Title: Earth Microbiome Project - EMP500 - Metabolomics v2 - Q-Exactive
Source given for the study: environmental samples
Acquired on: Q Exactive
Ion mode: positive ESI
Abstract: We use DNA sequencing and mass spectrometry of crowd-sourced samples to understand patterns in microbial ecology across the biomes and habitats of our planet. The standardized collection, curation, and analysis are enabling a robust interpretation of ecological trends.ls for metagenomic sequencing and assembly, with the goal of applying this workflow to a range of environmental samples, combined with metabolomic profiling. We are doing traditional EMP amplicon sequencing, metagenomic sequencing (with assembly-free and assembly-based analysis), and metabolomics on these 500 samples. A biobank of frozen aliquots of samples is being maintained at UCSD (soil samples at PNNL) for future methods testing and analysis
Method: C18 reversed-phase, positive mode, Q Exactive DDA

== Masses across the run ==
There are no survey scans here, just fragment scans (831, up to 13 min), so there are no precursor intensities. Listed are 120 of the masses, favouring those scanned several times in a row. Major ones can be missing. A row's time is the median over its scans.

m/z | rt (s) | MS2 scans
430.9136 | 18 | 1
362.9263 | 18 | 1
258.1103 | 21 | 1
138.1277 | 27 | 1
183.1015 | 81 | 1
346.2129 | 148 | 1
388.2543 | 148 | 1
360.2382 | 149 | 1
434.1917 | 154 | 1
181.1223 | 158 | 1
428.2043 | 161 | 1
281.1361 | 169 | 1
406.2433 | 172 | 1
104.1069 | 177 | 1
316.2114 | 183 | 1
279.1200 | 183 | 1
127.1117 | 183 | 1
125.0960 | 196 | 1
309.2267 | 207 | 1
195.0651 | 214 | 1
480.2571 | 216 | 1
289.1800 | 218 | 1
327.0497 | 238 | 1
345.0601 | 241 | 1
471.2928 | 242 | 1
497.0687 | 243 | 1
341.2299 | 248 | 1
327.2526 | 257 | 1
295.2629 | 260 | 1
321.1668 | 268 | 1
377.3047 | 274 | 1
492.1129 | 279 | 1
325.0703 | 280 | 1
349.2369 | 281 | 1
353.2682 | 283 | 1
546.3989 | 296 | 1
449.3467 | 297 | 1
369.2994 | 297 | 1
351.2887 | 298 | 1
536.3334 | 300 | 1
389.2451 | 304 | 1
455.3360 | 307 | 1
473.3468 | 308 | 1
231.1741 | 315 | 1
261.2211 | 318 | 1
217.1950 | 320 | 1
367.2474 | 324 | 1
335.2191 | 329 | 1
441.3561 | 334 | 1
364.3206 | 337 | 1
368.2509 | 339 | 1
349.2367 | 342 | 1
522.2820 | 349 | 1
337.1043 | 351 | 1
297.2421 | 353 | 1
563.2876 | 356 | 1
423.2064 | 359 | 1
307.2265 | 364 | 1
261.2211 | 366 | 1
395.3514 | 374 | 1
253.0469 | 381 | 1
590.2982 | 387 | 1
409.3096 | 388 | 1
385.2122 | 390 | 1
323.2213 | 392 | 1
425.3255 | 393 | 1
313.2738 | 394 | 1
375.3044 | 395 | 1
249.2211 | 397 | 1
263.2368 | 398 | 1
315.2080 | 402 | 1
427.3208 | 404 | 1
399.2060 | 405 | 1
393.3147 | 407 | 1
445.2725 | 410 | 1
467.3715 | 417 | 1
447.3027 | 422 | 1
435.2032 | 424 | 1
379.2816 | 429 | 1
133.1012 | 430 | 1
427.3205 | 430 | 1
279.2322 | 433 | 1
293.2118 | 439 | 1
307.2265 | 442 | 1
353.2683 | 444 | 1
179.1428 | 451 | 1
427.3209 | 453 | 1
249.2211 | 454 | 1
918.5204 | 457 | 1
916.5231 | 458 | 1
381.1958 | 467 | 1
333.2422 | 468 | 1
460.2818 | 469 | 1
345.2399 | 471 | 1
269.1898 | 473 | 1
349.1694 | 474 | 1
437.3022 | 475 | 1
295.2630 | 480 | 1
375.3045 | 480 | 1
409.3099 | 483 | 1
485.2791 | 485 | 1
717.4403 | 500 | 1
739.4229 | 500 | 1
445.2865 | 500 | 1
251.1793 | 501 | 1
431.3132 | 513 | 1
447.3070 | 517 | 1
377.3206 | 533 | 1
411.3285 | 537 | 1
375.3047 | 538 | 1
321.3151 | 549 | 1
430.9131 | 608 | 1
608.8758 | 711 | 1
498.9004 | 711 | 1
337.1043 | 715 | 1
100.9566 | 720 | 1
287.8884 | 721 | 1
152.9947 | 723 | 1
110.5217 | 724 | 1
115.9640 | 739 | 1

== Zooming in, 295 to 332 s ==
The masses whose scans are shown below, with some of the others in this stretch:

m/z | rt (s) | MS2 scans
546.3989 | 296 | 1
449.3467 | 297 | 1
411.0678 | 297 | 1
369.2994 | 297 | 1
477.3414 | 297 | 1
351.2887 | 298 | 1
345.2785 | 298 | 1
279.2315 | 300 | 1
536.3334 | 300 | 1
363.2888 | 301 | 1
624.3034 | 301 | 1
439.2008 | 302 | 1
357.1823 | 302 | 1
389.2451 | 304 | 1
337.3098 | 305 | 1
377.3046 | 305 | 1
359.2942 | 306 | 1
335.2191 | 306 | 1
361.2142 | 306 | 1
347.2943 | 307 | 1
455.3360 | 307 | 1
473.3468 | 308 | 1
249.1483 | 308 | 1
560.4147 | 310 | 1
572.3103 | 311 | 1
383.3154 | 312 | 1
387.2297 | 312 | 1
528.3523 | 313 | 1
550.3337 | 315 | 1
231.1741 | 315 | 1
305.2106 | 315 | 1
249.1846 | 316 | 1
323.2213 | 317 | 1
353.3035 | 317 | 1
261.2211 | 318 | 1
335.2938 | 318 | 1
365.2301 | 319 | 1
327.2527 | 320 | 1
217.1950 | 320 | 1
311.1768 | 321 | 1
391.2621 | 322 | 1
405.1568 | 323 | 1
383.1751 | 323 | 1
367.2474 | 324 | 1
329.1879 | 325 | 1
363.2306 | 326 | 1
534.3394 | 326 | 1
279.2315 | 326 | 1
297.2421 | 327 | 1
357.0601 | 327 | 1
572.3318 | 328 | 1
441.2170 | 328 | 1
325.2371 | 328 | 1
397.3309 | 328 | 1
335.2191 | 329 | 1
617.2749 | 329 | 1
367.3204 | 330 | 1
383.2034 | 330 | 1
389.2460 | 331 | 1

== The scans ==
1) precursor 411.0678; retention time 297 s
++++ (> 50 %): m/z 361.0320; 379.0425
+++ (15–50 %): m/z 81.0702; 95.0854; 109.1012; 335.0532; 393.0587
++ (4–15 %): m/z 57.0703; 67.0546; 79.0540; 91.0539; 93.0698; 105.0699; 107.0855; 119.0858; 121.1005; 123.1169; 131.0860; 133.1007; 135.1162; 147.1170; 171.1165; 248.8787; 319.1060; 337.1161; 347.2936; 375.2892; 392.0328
[M+Na]+ of C19H16O9; a weak lead is 9'-methylprotocetraric acid, COCc1c(O)c(C(=O)O)c(C)c2c1OC(=O)c1c(C)cc(O)c(C=O)c1O2 or something close to it. Another ion of the same compound would help confirm this. Estimated probability 0.62.
Fragment ions:
57.0703 C4H9+
67.0546 C5H7+
79.0540 C6H7+
81.0702 C6H9+
91.0539 C7H7+
93.0698 C7H9+
95.0854 C7H11+
105.0699 C8H9+
107.0855 C8H11+
119.0858 C9H11+
131.0860 C10H11+
335.0532 C17H12NaO6+ loss of C2H4O3
379.0425 C18H12NaO8+ loss of CH4O
393.0587 C19H14NaO8+ loss of H2O

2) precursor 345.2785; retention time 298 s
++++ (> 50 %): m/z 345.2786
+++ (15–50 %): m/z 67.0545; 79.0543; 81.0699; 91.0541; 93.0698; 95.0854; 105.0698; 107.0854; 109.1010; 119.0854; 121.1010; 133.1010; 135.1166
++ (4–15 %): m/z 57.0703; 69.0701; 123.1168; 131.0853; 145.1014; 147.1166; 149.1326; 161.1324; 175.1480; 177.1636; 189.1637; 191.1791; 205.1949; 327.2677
Composition C23H37O2+; not identified further. Estimated probability 1.00.
Fragment ions:
57.0703 C4H9+
67.0545 C5H7+
69.0701 C5H9+
79.0543 C6H7+
81.0699 C6H9+
91.0541 C7H7+
93.0698 C7H9+
95.0854 C7H11+
105.0698 C8H9+
107.0854 C8H11+
109.1010 C8H13+
119.0854 C9H11+
131.0853 C10H11+
161.1324 C12H17+
175.1480 C13H19+
177.1636 C13H21+
189.1637 C14H21+
191.1791 C14H23+
205.1949 C15H25+
327.2677 C23H35O+ loss of H2O
345.2786 C23H37O2+ (precursor)

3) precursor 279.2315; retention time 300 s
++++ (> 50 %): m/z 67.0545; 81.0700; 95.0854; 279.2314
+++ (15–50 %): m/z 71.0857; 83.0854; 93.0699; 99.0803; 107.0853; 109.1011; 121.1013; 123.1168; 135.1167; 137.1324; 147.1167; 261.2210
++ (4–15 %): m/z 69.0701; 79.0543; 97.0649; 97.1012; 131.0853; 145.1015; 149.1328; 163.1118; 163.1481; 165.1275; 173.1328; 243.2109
Composition C18H31O2+; not identified further. Estimated probability 1.00.
Fragment ions:
67.0545 C5H7+
69.0701 C5H9+
71.0857 C5H11+
79.0543 C6H7+
81.0700 C6H9+
83.0854 C6H11+
93.0699 C7H9+
95.0854 C7H11+
97.0649 C6H9O+
97.1012 C7H13+
99.0803 C6H11O+
107.0853 C8H11+
109.1011 C8H13+
131.0853 C10H11+
137.1324 C10H17+
163.1118 C11H15O+
163.1481 C12H19+
165.1275 C11H17O+
243.2109 C18H27+ loss of 2 H2O
261.2210 C18H29O+ loss of H2O
279.2314 C18H31O2+ (precursor)

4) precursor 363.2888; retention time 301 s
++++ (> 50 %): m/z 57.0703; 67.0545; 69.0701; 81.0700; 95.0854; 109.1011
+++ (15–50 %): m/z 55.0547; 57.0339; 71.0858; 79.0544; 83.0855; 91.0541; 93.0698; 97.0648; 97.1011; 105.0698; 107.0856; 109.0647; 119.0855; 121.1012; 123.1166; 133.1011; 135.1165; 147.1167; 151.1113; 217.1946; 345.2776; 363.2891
Composition C23H39O3+; not identified further. Estimated probability 0.97.
Fragment ions:
55.0547 C4H7+
57.0339 C3H5O+
57.0703 C4H9+
67.0545 C5H7+
69.0701 C5H9+
71.0858 C5H11+
79.0544 C6H7+
81.0700 C6H9+
83.0855 C6H11+
91.0541 C7H7+
93.0698 C7H9+
95.0854 C7H11+
97.0648 C6H9O+
97.1011 C7H13+
105.0698 C8H9+
107.0856 C8H11+
109.0647 C7H9O+
109.1011 C8H13+
119.0855 C9H11+
151.1113 C10H15O+
217.1946 C16H25+
345.2776 C23H37O2+ loss of H2O
363.2891 C23H39O3+ (precursor)

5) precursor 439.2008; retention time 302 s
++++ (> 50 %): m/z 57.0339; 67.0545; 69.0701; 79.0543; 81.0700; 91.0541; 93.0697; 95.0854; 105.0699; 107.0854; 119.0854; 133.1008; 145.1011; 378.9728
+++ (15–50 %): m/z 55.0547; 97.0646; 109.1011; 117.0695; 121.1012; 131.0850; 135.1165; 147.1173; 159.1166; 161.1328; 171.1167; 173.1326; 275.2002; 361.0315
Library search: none. Ranked ion formulas (unconfirmed): C20H31N4O5S+, score 0.34; C28H27N2O3+, score 0.14. Small ions: 173.1326 C13H17+, 171.1167 C13H15+, 161.1328 C12H17+, 159.1166 C12H15+, 131.0850 C10H11+, 119.0854 C9H11+, 117.0695 C9H9+, 109.1011 C8H13+, 107.0854 C8H11+, 105.0699 C8H9+, 97.0646 C6H9O+, 95.0854 C7H11+, 93.0697 C7H9+, 91.0541 C7H7+, 81.0700 C6H9+, 79.0543 C6H7+, 69.0701 C5H9+, 67.0545 C5H7+, 57.0339 C3H5O+, 55.0547 C4H7+. Often a marker: 91.0541 (benzyl or tropylium); isomers are possible.

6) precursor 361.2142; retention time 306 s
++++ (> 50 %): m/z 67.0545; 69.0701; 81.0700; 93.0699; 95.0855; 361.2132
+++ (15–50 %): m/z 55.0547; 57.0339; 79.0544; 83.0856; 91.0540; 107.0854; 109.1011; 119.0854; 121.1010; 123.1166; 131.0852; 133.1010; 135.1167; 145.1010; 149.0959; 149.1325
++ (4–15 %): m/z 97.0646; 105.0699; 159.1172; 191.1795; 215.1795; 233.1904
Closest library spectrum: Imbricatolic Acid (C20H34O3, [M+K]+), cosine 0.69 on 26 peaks; too weak to name it. No confident formula. Small ions: 149.0959 C10H13O+, 131.0852 C10H11+, 119.0854 C9H11+, 109.1011 C8H13+, 107.0854 C8H11+, 105.0699 C8H9+, 97.0646 C6H9O+, 95.0855 C7H11+, 93.0699 C7H9+, 91.0540 C7H7+, 83.0856 C6H11+, 81.0700 C6H9+, 79.0544 C6H7+, 69.0701 C5H9+, 67.0545 C5H7+, 57.0339 C3H5O+, 55.0547 C4H7+. Often a marker: 91.0540 (benzyl or tropylium); isomers are possible.

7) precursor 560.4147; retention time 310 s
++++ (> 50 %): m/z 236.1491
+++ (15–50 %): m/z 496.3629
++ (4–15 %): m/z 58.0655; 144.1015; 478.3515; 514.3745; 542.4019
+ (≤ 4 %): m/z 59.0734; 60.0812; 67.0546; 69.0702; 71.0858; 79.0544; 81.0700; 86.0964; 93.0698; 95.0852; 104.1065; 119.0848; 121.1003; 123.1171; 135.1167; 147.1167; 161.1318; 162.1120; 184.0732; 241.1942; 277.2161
Best ion formula, uncertain: C30H58NO8+. The call may need more than this one scan. Estimated probability 0.55.
Fragment ions:
236.1491 C10H22NO5+
478.3515 C28H48NO5+
496.3629 C28H50NO6+
514.3745 C28H52NO7+ loss of C2H6O

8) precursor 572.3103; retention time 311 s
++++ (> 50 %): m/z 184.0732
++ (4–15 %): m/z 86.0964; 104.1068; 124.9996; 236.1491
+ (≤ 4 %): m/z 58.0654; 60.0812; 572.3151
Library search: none. No confident formula. Small ions: 104.1068 C5H14NO+, 86.0964 C5H12N+.

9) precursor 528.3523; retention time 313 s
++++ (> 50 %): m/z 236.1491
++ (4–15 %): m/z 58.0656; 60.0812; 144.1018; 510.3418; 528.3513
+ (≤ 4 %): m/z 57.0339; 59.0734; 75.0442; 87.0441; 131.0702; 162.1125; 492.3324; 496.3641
A weak lead: LDGTS 18:3;O2, C28H49NO8, [M+H]+. Estimated probability 0.74.
Fragment ions:
58.0656 C3H8N+
60.0812 C3H10N+
144.1018 C7H14NO2+
236.1491 C10H22NO5+
510.3418 C28H48NO7+ loss of H2O
528.3513 C28H50NO8+ (precursor)

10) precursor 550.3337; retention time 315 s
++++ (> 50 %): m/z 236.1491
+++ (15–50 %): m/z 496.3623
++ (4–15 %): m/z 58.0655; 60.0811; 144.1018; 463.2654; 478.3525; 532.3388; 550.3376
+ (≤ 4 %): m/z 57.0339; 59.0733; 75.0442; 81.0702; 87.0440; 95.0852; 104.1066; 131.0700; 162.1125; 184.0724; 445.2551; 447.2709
Appears at about the same time as scan 9, and the two masses fit one molecule, C28H49NO8, as [M+H]+ there and [M+Na]+ here. A weak lead: LDGTS 18:3;O2, C28H49NO8, [M+Na]+. Another ion of the same compound would help confirm this. Estimated probability 0.64.
Fragment ions:
58.0655 C3H8N+
60.0811 C3H10N+
144.1018 C7H14NO2+
236.1491 C10H22NO5+
463.2654 C24H40NaO7+ loss of C4H9NO
550.3376 C28H49NNaO8+ (precursor)

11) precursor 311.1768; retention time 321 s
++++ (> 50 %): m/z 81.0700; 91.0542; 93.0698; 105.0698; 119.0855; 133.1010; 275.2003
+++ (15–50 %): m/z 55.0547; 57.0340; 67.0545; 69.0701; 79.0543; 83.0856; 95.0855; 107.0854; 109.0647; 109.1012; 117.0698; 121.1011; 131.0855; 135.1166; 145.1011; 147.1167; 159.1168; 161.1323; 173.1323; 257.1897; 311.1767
Best ion formula, uncertain: C18H28ClO2+. Estimated probability 0.50.
Fragment ions:
55.0547 C4H7+
57.0340 C3H5O+
67.0545 C5H7+
69.0701 C5H9+
79.0543 C6H7+
81.0700 C6H9+
83.0856 C6H11+
91.0542 C7H7+
93.0698 C7H9+
95.0855 C7H11+
105.0698 C8H9+
107.0854 C8H11+
109.0647 C7H9O+
109.1012 C8H13+
117.0698 C9H9+
119.0855 C9H11+
131.0855 C10H11+
159.1168 C12H15+
161.1323 C12H17+
173.1323 C13H17+
257.1897 C18H25O+
275.2003 C18H27O2+ loss of HCl
311.1767 C18H28ClO2+ (precursor)

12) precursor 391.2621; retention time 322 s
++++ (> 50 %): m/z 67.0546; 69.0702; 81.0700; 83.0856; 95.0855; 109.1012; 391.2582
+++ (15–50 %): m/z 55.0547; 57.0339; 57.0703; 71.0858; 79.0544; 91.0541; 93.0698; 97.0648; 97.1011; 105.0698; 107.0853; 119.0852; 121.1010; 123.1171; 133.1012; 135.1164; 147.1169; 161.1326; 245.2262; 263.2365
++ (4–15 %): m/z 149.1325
Best ion formula, uncertain: C25H36NaO2+. Another ion of the same compound would help confirm this. Estimated probability 0.69.
Fragment ions:
55.0547 C4H7+
57.0339 C3H5O+
57.0703 C4H9+
67.0546 C5H7+
69.0702 C5H9+
71.0858 C5H11+
79.0544 C6H7+
81.0700 C6H9+
83.0856 C6H11+
91.0541 C7H7+
93.0698 C7H9+
95.0855 C7H11+
97.0648 C6H9O+
97.1011 C7H13+
105.0698 C8H9+
107.0853 C8H11+
109.1012 C8H13+
119.0852 C9H11+
161.1326 C12H17+
245.2262 C18H29+
263.2365 C18H31O+
391.2582 C25H36NaO2+ (precursor)

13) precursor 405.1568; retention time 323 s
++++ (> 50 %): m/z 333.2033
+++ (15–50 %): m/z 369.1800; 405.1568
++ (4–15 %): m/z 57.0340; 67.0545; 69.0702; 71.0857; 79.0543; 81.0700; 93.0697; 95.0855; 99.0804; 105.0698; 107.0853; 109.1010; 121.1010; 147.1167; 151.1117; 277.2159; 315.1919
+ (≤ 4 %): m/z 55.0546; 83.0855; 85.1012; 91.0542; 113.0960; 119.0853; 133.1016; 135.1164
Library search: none. No confident formula. Mass differences fit HCl to 369.1800. Small ions: 107.0853 C8H11+, 95.0855 C7H11+, 93.0697 C7H9+, 81.0700 C6H9+, 79.0543 C6H7+, 71.0857 C5H11+, 69.0702 C5H9+, 67.0545 C5H7+, 57.0340 C3H5O+.

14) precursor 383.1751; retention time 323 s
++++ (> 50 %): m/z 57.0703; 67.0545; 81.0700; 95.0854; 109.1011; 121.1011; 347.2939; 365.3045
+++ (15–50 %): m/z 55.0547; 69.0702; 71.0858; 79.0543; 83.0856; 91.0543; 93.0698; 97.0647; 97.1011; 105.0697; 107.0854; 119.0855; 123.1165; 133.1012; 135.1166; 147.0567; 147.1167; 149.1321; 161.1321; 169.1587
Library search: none. No confident formula. Small ions: 169.1587 C11H21O+, 161.1321 C12H17+, 119.0855 C9H11+, 109.1011 C8H13+, 107.0854 C8H11+, 105.0697 C8H9+, 97.1011 C7H13+, 97.0647 C6H9O+, 95.0854 C7H11+, 93.0698 C7H9+, 91.0543 C7H7+, 83.0856 C6H11+, 81.0700 C6H9+, 79.0543 C6H7+, 71.0858 C5H11+, 69.0702 C5H9+, 67.0545 C5H7+, 57.0703 C4H9+, 55.0547 C4H7+. Often a marker: 91.0543 (benzyl or tropylium); isomers are possible.

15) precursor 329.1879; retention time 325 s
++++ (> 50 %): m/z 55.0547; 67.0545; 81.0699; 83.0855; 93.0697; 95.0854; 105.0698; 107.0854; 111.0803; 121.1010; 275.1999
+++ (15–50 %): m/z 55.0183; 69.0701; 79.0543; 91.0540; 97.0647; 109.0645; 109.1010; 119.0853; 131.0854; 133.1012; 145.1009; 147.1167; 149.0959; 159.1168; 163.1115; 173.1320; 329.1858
Best ion formula, uncertain: C22H26NaO+. Another ion of the same compound would help confirm this. Estimated probability 0.77.
Fragment ions:
55.0183 C3H3O+
55.0547 C4H7+
67.0545 C5H7+
69.0701 C5H9+
79.0543 C6H7+
81.0699 C6H9+
83.0855 C6H11+
91.0540 C7H7+
93.0697 C7H9+
95.0854 C7H11+
97.0647 C6H9O+
105.0698 C8H9+
107.0854 C8H11+
109.0645 C7H9O+
109.1010 C8H13+
111.0803 C7H11O+
119.0853 C9H11+
131.0854 C10H11+
149.0959 C10H13O+
159.1168 C12H15+
163.1115 C11H15O+
173.1320 C13H17+
329.1858 C22H26NaO+ (precursor)

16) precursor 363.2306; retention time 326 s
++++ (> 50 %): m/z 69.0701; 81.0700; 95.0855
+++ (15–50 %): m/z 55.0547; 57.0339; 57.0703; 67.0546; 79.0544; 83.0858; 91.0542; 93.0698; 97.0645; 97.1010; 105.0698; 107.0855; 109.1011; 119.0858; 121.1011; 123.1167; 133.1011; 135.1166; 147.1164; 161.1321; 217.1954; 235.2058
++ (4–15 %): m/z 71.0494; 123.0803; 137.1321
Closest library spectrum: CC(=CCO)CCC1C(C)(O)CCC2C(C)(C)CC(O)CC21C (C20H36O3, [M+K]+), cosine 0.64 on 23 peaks; too weak to name it. Ranked ion formulas (unconfirmed): C25H31O2+, score 0.44. Small ions: 161.1321 C12H17+, 137.1321 C10H17+, 123.0803 C8H11O+, 119.0858 C9H11+, 109.1011 C8H13+, 107.0855 C8H11+, 105.0698 C8H9+, 97.1010 C7H13+, 97.0645 C6H9O+, 95.0855 C7H11+, 93.0698 C7H9+, 91.0542 C7H7+, 83.0858 C6H11+, 81.0700 C6H9+, 79.0544 C6H7+, 71.0494 C4H7O+, 69.0701 C5H9+, 67.0546 C5H7+, 57.0703 C4H9+, 57.0339 C3H5O+, 55.0547 C4H7+. Often a marker: 91.0542 (benzyl or tropylium); isomers are possible.

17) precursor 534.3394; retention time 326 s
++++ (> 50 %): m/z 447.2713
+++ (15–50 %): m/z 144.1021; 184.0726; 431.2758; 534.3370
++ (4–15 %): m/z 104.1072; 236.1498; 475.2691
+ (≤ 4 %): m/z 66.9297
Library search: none. Ranked ion formulas (unconfirmed): C28H49NNaO7+, score 0.30. Small ions: 144.1021 C7H14NO2+, 104.1072 C5H14NO+.

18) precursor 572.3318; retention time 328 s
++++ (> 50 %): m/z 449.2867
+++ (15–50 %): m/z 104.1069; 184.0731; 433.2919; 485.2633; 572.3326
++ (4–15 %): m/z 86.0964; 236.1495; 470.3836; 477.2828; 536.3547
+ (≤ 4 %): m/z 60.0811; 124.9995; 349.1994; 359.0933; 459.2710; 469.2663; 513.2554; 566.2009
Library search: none. Ranked ion formulas (unconfirmed): C27H52NNaO8P+, score 0.54. The first would be C27H52NO8P as [M+Na]+. Assuming C27H52NNaO8P+: fragment formulas: 485.2633 C23H43NaO7P+, 470.3836 C27H52NO5+, 433.2919 C24H42NaO5+, 236.1495 C10H22NO5+, 104.1069 C5H14NO+, 86.0964 C5H12N+.

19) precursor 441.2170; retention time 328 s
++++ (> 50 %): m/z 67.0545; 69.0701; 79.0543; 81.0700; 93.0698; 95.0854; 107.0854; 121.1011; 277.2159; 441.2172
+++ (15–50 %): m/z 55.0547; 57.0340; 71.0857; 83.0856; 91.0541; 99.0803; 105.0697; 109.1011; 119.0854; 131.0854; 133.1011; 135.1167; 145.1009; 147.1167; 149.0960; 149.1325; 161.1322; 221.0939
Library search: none. No confident formula. Small ions: 161.1322 C12H17+, 149.0960 C10H13O+, 131.0854 C10H11+, 119.0854 C9H11+, 109.1011 C8H13+, 107.0854 C8H11+, 105.0697 C8H9+, 99.0803 C6H11O+, 95.0854 C7H11+, 93.0698 C7H9+, 91.0541 C7H7+, 83.0856 C6H11+, 81.0700 C6H9+, 79.0543 C6H7+, 71.0857 C5H11+, 69.0701 C5H9+, 67.0545 C5H7+, 57.0340 C3H5O+, 55.0547 C4H7+. Often a marker: 91.0541 (benzyl or tropylium); isomers are possible.

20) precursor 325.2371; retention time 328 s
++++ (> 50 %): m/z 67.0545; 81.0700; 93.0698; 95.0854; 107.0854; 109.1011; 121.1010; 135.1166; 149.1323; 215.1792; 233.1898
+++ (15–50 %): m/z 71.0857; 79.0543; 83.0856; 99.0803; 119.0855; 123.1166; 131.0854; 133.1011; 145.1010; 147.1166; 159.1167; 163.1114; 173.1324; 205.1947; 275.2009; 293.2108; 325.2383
Likely the lipid MG 16:3 (C19H32O4, [M+H]+). Estimated probability 0.86.
Fragment ions:
67.0545 C5H7+
71.0857 C5H11+
79.0543 C6H7+
81.0700 C6H9+
83.0856 C6H11+
93.0698 C7H9+
95.0854 C7H11+
99.0803 C6H11O+
107.0854 C8H11+
109.1011 C8H13+
119.0855 C9H11+
131.0854 C10H11+
159.1167 C12H15+
163.1114 C11H15O+
173.1324 C13H17+
205.1947 C15H25+
215.1792 C16H23+
233.1898 C16H25O+ loss of C3H8O3
275.2009 C18H27O2+
293.2108 C18H29O3+ loss of CH4O
325.2383 C19H33O4+ (precursor)

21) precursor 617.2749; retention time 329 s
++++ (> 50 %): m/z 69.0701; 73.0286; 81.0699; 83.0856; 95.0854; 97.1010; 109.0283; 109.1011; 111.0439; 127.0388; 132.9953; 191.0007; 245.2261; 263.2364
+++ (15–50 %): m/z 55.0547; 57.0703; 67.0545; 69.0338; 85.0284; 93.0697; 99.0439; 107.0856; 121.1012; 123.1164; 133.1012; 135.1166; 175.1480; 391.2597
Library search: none. No confident formula. Small ions: 127.0388 C6H7O3+, 111.0439 C6H7O2+, 109.1011 C8H13+, 109.0283 C6H5O2+, 107.0856 C8H11+, 99.0439 C5H7O2+, 97.1010 C7H13+, 95.0854 C7H11+, 93.0697 C7H9+, 85.0284 C4H5O2+, 83.0856 C6H11+, 81.0699 C6H9+, 73.0286 C3H5O2+, 69.0701 C5H9+, 69.0338 C4H5O+, 67.0545 C5H7+, 57.0703 C4H9+, 55.0547 C4H7+.

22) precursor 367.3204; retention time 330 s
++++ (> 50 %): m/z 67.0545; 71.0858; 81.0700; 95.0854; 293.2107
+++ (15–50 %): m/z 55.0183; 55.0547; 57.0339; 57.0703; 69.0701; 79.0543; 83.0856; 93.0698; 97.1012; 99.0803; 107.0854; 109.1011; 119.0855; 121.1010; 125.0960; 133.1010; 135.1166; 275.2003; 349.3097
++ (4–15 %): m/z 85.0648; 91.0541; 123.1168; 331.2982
Ion C23H43O3+, likely [M+H]+ of C23H42O3; structure open. Estimated probability 0.71.
Fragment ions:
55.0183 C3H3O+
55.0547 C4H7+
57.0339 C3H5O+
57.0703 C4H9+
67.0545 C5H7+
69.0701 C5H9+
71.0858 C5H11+
79.0543 C6H7+
81.0700 C6H9+
83.0856 C6H11+
85.0648 C5H9O+
91.0541 C7H7+
93.0698 C7H9+
95.0854 C7H11+
97.1012 C7H13+
99.0803 C6H11O+
107.0854 C8H11+
109.1011 C8H13+
119.0855 C9H11+
125.0960 C8H13O+
331.2982 C23H39O+ loss of 2 H2O
349.3097 C23H41O2+ loss of H2O

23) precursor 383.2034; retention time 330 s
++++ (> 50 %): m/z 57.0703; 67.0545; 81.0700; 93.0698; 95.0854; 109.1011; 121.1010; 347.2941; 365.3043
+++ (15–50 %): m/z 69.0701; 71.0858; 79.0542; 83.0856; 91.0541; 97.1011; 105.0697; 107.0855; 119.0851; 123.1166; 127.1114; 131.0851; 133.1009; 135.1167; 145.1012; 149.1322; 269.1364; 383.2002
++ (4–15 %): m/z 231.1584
Ion C18H32NaO7+, likely [M+Na]+ of C18H32O7; structure open. A better scan would help confirm this. Estimated probability 0.88.
Fragment ions:
57.0703 C4H9+
67.0545 C5H7+
69.0701 C5H9+
71.0858 C5H11+
79.0542 C6H7+
81.0700 C6H9+
83.0856 C6H11+
91.0541 C7H7+
93.0698 C7H9+
95.0854 C7H11+
97.1011 C7H13+
105.0697 C8H9+
107.0855 C8H11+
109.1011 C8H13+
119.0851 C9H11+
127.1114 C8H15O+
131.0851 C10H11+
231.1584 C12H23O4+
269.1364 C12H22NaO5+
383.2002 C18H32NaO7+ (precursor)
Ranked candidates for C18H32O7 [M+Na]+:
CC1OC(OC2CCC(OC3CCC(O)OC3C)OC2C)CCC1O (0.04)
Stagonosporaic acid B, CCC(C)C(O)C(=O)OC(C(=O)OC(C(=O)O)C(C)CC)C(C)CC (0.04)
CCCC(O)CC(=O)OC(CCC)CC(=O)OC(CCC)CC(=O)O (in silico) (0.04)
other (0.88)

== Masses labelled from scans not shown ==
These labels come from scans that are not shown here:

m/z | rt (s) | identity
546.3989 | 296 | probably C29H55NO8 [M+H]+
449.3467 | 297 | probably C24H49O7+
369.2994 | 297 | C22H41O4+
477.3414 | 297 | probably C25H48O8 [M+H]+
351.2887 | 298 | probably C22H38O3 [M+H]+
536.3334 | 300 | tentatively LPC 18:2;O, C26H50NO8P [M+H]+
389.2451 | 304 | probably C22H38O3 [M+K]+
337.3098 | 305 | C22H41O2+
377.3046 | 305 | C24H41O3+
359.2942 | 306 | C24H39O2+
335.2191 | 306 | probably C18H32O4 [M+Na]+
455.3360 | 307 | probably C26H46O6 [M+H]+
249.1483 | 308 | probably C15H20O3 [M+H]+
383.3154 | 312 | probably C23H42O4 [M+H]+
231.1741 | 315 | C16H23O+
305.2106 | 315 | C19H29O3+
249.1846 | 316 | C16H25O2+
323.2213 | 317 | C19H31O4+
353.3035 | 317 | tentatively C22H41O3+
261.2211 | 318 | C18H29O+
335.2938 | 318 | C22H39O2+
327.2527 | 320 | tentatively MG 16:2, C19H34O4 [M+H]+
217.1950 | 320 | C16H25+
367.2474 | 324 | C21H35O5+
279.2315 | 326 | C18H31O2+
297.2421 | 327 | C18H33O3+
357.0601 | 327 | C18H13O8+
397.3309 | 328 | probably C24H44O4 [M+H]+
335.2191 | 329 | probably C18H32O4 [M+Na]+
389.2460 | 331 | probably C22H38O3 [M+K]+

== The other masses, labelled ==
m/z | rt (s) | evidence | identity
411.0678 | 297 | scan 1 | tentatively 9'-methylprotocetraric acid or an isomer, C19H16O9 [M+Na]+
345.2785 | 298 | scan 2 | C23H37O2+
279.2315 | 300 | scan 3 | C18H31O2+
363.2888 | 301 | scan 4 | C23H39O3+
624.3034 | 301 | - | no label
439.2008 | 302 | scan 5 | no label
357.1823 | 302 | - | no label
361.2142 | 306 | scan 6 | no label
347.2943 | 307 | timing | probably [M+H-2H2O]+ of the molecule that gives 383.3154 (C23H42O4)
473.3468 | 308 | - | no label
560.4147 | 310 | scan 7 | tentatively C30H58NO8+
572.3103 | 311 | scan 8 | no label
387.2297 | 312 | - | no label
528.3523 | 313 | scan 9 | tentatively LDGTS 18:3;O2, C28H49NO8 [M+H]+
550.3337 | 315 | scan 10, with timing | probably [M+Na]+ of the molecule that gives 528.3523 (tentatively LDGTS 18:3;O2)
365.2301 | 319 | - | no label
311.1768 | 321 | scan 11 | tentatively C18H28ClO2+
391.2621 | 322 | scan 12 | tentatively C25H36NaO2+
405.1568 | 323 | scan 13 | no label
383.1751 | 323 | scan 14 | no label
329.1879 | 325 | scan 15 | tentatively C22H26NaO+
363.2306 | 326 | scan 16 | no label
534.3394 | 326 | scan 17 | no label
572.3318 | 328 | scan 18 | no label
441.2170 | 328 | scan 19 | no label
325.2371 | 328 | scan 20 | likely MG 16:3, C19H32O4 [M+H]+
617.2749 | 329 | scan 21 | no label
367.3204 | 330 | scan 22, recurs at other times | probably C23H42O3 [M+H]+ (perhaps background, or a peak's tail)
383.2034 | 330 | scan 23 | probably C18H32O7 [M+Na]+

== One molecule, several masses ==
- At 312 s, 2 masses probably come from one molecule, C23H42O4: 383.3154 [M+H]+ and 347.2943 [M+H-2H2O]+.
- At 313 s, 2 masses probably come from one molecule, tentatively LDGTS 18:3;O2 (C28H49NO8): 528.3523 [M+H]+ and 550.3337 [M+Na]+.